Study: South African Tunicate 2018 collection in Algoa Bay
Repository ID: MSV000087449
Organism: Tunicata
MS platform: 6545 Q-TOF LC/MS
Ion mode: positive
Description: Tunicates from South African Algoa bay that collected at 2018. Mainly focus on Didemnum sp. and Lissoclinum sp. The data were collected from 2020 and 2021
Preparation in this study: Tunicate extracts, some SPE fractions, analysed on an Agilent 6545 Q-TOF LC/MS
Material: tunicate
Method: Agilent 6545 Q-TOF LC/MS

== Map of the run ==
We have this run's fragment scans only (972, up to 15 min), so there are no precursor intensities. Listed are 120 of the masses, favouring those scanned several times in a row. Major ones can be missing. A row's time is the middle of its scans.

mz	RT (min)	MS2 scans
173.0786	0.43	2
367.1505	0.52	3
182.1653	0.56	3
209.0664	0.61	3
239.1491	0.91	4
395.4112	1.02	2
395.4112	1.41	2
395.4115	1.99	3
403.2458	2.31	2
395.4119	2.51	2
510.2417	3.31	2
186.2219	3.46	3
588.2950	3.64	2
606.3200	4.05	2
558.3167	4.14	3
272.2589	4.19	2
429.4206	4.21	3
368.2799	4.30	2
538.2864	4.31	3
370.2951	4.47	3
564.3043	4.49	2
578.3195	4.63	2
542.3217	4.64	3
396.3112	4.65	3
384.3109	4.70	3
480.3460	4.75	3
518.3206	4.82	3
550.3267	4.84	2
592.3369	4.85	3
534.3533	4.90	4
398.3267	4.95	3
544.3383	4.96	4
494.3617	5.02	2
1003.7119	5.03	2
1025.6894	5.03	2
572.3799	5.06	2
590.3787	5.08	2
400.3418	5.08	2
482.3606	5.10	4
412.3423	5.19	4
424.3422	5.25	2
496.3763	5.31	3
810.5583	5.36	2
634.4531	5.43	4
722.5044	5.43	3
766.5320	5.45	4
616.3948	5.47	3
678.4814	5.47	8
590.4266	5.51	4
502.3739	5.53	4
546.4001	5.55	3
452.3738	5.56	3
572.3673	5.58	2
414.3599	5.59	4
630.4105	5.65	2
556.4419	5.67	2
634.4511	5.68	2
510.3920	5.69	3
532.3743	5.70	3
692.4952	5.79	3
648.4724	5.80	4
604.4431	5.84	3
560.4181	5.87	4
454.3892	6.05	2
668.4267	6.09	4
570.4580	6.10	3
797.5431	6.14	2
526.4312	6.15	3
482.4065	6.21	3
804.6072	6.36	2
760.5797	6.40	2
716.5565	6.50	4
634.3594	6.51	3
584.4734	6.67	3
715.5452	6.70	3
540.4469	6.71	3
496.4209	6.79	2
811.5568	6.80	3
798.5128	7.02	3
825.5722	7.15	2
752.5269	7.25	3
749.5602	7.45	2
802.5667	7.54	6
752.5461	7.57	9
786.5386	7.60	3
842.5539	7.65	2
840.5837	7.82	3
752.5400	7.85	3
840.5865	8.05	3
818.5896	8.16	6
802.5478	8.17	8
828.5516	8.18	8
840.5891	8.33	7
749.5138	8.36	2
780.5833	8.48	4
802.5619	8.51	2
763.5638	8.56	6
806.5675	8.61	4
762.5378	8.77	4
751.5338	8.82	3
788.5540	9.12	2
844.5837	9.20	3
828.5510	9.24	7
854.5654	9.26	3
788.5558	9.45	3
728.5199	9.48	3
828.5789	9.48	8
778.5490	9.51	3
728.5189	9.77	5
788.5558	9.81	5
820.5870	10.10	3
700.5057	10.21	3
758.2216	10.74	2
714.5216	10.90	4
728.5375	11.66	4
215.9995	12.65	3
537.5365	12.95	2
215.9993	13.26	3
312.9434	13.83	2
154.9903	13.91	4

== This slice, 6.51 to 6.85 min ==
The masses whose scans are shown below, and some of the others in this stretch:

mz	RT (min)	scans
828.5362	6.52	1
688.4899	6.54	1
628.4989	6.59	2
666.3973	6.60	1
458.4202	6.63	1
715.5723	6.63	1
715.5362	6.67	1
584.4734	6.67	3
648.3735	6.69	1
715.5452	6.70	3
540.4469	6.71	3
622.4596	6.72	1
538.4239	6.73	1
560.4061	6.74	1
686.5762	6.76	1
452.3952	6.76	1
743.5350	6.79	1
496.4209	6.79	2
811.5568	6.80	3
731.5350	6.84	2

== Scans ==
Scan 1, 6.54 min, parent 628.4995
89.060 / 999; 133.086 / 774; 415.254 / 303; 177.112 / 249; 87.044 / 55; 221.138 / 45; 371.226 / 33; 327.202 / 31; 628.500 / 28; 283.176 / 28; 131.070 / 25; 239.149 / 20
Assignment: [M+NH4]+ of C32H66O10; a weak lead is CCCCCCCCCCCCCCOCCOCCOCCOCCOCCOCCOCCOCCOCCO or something close to it. Confidence 0.66. Class: Organooxygen compounds.
Fragment ions: m/z 628.500 C32H70NO10+ (precursor); m/z 415.254 C18H39O10+; m/z 221.138 C10H21O5+; m/z 177.112 C8H17O4+; m/z 133.086 C6H13O3+; m/z 89.060 C4H9O2+; m/z 87.044 C4H7O2+

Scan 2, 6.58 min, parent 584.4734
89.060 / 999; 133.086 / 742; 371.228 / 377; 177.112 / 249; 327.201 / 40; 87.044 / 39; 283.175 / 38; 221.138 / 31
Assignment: [M+NH4]+ of C30H62O9; a weak lead is CCCCCCCCCCCCCCOCCOCCOCCOCCOCCOCCOCCOCCO or something close to it. Confidence 0.63. Class: Organooxygen compounds.
Fragment ions: m/z 371.228 C16H35O9+; m/z 177.112 C8H17O4+; m/z 133.086 C6H13O3+; m/z 89.060 C4H9O2+

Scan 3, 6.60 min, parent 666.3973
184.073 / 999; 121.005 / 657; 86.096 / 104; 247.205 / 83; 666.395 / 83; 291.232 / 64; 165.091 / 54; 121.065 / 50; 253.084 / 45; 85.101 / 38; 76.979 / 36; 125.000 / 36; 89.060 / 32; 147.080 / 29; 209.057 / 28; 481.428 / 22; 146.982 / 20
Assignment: Probably PC 24:2;O3, C32H60NO11P, as [M+H]+. Confidence 0.76.
Fragment ions: m/z 666.395 C32H61NO11P+ (precursor); m/z 291.232 C19H31O2+; m/z 253.084 C9H18O6P+; m/z 247.205 C17H27O+; m/z 165.091 C10H13O2+; m/z 121.065 C8H9O+; m/z 121.005 C3H6O3P+; m/z 86.096 C5H12N+

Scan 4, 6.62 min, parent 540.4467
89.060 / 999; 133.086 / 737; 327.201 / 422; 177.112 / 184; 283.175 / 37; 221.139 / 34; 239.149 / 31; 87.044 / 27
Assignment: [M+NH4]+ of C28H58O8; a weak lead is CCCCCCCCCCCCCCOCCOCCOCCOCCOCCOCCOCCO or something close to it. Confidence 0.61. Class: Organooxygen compounds.
Fragment ions: m/z 327.201 C14H31O8+

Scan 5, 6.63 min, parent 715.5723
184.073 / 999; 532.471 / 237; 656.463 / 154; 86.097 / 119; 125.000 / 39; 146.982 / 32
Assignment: Probably SM 35:2;O2, C40H79N2O6P, as [M+H]+. Confidence 0.81.
Fragment ions: m/z 532.471 C34H62NO3+; m/z 86.097 C5H12N+

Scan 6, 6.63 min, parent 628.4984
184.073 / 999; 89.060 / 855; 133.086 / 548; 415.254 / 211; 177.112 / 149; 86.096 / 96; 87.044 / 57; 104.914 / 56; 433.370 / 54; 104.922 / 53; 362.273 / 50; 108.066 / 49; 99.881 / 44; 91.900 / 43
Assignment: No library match. No formula scored well. Fragments with one fitting formula: 89.060 C4H9O2+, 87.044 C4H7O2+, 86.096 C5H12N+. Possible markers: 89.060 (polyethylene glycol unit).

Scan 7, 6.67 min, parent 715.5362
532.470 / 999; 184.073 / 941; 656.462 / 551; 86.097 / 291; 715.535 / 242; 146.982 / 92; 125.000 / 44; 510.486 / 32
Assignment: The ion is C37H77N2NaO7P+. Confidence 0.94. Class: Sphingolipids. A better scan would help confirm this.
Fragment ions: m/z 715.535 C37H77N2NaO7P+ (precursor); m/z 656.462 C34H68NNaO7P+ (loss of C3H9N); m/z 146.982 C2H5NaO4P+; m/z 86.097 C5H12N+

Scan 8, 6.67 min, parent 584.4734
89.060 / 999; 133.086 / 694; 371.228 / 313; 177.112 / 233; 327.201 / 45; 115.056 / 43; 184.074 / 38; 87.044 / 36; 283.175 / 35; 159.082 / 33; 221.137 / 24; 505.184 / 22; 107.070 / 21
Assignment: [M+NH4]+ of C30H62O9; a weak lead is CCCCCCCCCCCCCCOCCOCCOCCOCCOCCOCCOCCOCCO or something close to it. Confidence 0.62. Class: Organooxygen compounds.
Fragment ions: m/z 371.228 C16H35O9+; m/z 327.201 C14H31O8+; m/z 177.112 C8H17O4+; m/z 133.086 C6H13O3+; m/z 89.060 C4H9O2+

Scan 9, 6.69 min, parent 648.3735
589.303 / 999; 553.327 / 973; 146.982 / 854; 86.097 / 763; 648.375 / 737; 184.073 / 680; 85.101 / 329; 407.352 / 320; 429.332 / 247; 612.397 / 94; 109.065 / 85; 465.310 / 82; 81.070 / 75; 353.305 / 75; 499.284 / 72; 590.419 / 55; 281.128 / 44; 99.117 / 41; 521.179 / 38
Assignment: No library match. No formula scored well. Mass differences fit C3H9N to 589.303. Fragments with one fitting formula: 86.097 C5H12N+, 85.101 C6H13+, 81.070 C6H9+.

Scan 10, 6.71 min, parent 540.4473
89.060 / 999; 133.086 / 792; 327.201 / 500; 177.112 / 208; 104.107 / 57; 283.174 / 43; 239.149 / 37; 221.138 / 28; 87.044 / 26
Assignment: [M+NH4]+ of C28H58O8; a weak lead is CCCCCCCCCCCCCCOCCOCCOCCOCCOCCOCCOCCO or something close to it. Confidence 0.61. Class: Organooxygen compounds.
Fragment ions: m/z 327.201 C14H31O8+; m/z 283.174 C12H27O7+

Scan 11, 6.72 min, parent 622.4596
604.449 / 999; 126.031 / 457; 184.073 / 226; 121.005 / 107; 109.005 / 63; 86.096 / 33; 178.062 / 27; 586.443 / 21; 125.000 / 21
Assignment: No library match. Ranked ion formulas (unconfirmed): C36H65NO5P+, score 0.36. Mass differences fit H2O to 604.449.

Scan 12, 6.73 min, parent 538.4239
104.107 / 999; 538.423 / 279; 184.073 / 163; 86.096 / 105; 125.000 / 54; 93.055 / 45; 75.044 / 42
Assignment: C28H61NO6P+; most likely C28H60NO6P as [M+H]+. No structure assigned. Confidence 0.87. Class: Glycerophospholipids.
Fragment ions: m/z 538.423 C28H61NO6P+ (precursor); m/z 125.000 C2H6O4P+; m/z 104.107 C5H14NO+; m/z 93.055 C3H9O3+; m/z 86.096 C5H12N+; m/z 75.044 C3H7O2+

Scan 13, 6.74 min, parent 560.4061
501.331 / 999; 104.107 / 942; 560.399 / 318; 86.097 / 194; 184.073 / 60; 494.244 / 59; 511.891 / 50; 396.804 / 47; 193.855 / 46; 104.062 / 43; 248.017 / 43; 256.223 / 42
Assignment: Appears at about the same time as scan 12, and together they fit one molecule, C28H60NO6P, as [M+H]+ there and [M+Na]+ here. Probably LPC O-20:0, C28H60NO6P, as [M+Na]+. Confidence 0.76.
Fragment ions: m/z 560.399 C28H60NNaO6P+ (precursor); m/z 501.331 C25H51NaO6P+ (loss of C3H9N); m/z 104.107 C5H14NO+; m/z 86.097 C5H12N+

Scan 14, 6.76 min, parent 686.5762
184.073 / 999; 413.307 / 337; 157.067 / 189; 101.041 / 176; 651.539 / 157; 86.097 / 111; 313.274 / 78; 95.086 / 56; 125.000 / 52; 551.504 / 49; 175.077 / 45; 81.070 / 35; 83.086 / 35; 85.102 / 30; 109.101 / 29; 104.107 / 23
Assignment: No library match. No formula scored well. Mass differences fit H2O + NH3 to 651.539. Fragments with one fitting formula: 95.086 C7H11+, 86.097 C5H12N+.

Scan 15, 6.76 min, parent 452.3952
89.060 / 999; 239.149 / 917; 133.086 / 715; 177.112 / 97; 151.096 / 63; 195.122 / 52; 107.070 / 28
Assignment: [M+NH4]+ of C24H50O6; probably CCCCCCCCCCCCCCOCCOCCOCCOCCOCCO or a near isomer. Confidence 0.75. Class: Organooxygen compounds.
Fragment ions: m/z 239.149 C10H23O6+; m/z 195.122 C8H19O5+; m/z 151.096 C6H15O4+

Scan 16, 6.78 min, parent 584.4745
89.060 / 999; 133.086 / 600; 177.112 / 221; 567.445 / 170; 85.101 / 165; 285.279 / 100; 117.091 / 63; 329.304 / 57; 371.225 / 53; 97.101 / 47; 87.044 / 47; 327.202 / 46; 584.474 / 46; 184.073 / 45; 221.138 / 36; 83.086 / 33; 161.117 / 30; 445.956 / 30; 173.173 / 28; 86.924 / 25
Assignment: [M+NH4]+ of C30H62O9; a weak lead is CCCCCCCCCCCCCCOCCOCCOCCOCCOCCOCCOCCOCCO or something close to it. Confidence 0.53. Class: Organooxygen compounds. A better scan would help confirm this.
Fragment ions: m/z 584.474 C30H66NO9+ (precursor); m/z 567.445 C30H63O9+ (loss of NH3); m/z 371.225 C16H35O9+; m/z 327.202 C14H31O8+; m/z 285.279 C18H37O2+; m/z 177.112 C8H17O4+; m/z 133.086 C6H13O3+; m/z 117.091 C6H13O2+; m/z 97.101 C7H13+; m/z 89.060 C4H9O2+; m/z 87.044 C4H7O2+; m/z 85.101 C6H13+

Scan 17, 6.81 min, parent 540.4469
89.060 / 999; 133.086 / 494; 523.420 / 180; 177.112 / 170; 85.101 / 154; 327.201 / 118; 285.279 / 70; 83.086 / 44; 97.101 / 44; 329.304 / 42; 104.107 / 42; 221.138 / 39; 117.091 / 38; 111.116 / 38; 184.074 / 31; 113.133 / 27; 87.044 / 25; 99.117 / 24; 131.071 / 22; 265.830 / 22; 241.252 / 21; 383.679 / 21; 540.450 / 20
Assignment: [M+NH4]+ of C28H58O8; a weak lead is CCCCCCCCCCCCCCOCCOCCOCCOCCOCCOCCOCCO or something close to it. Confidence 0.52. Class: Organooxygen compounds.
Fragment ions: m/z 540.450 C28H62NO8+ (precursor); m/z 523.420 C28H59O8+ (loss of NH3); m/z 327.201 C14H31O8+; m/z 285.279 C18H37O2+; m/z 97.101 C7H13+; m/z 85.101 C6H13+; m/z 83.086 C6H11+

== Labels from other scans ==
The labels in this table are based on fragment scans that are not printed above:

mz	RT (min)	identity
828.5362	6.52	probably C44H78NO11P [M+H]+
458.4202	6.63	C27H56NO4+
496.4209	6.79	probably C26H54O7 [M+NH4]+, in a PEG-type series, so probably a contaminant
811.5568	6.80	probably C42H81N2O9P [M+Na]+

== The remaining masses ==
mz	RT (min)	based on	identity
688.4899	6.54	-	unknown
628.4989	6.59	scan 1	tentatively CCCCCCCCCCCCCCOCCOCCOCCOCCOCCOCCOCCOCCOCCO or an isomer, C32H66O10 [M+NH4]+, usually a lab contaminant
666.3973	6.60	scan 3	likely PC 24:2;O3, C32H60NO11P [M+H]+
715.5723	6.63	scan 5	likely SM 35:2;O2, C40H79N2O6P [M+H]+
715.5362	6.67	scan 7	probably C37H77N2NaO7P+
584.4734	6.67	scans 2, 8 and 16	tentatively CCCCCCCCCCCCCCOCCOCCOCCOCCOCCOCCOCCOCCO or an isomer, C30H62O9 [M+NH4]+, usually a lab contaminant
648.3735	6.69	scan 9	unknown
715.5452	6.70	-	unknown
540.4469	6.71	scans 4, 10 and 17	tentatively CCCCCCCCCCCCCCOCCOCCOCCOCCOCCOCCOCCO or an isomer, C28H58O8 [M+NH4]+, usually a lab contaminant
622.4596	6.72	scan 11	unknown
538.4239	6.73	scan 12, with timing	probably [M+H]+ of the molecule that gives 560.4061 (likely LPC O-20:0)
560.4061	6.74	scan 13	likely LPC O-20:0, C28H60NO6P [M+Na]+
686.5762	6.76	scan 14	unknown
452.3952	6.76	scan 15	likely CCCCCCCCCCCCCCOCCOCCOCCOCCOCCO or an isomer, C24H50O6 [M+NH4]+, usually a lab contaminant
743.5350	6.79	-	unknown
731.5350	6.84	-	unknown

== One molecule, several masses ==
- At 6.74 min, 2 masses probably come from one molecule, likely LPC O-20:0 (C28H60NO6P): 560.4061 [M+Na]+ and 538.4239 [M+H]+.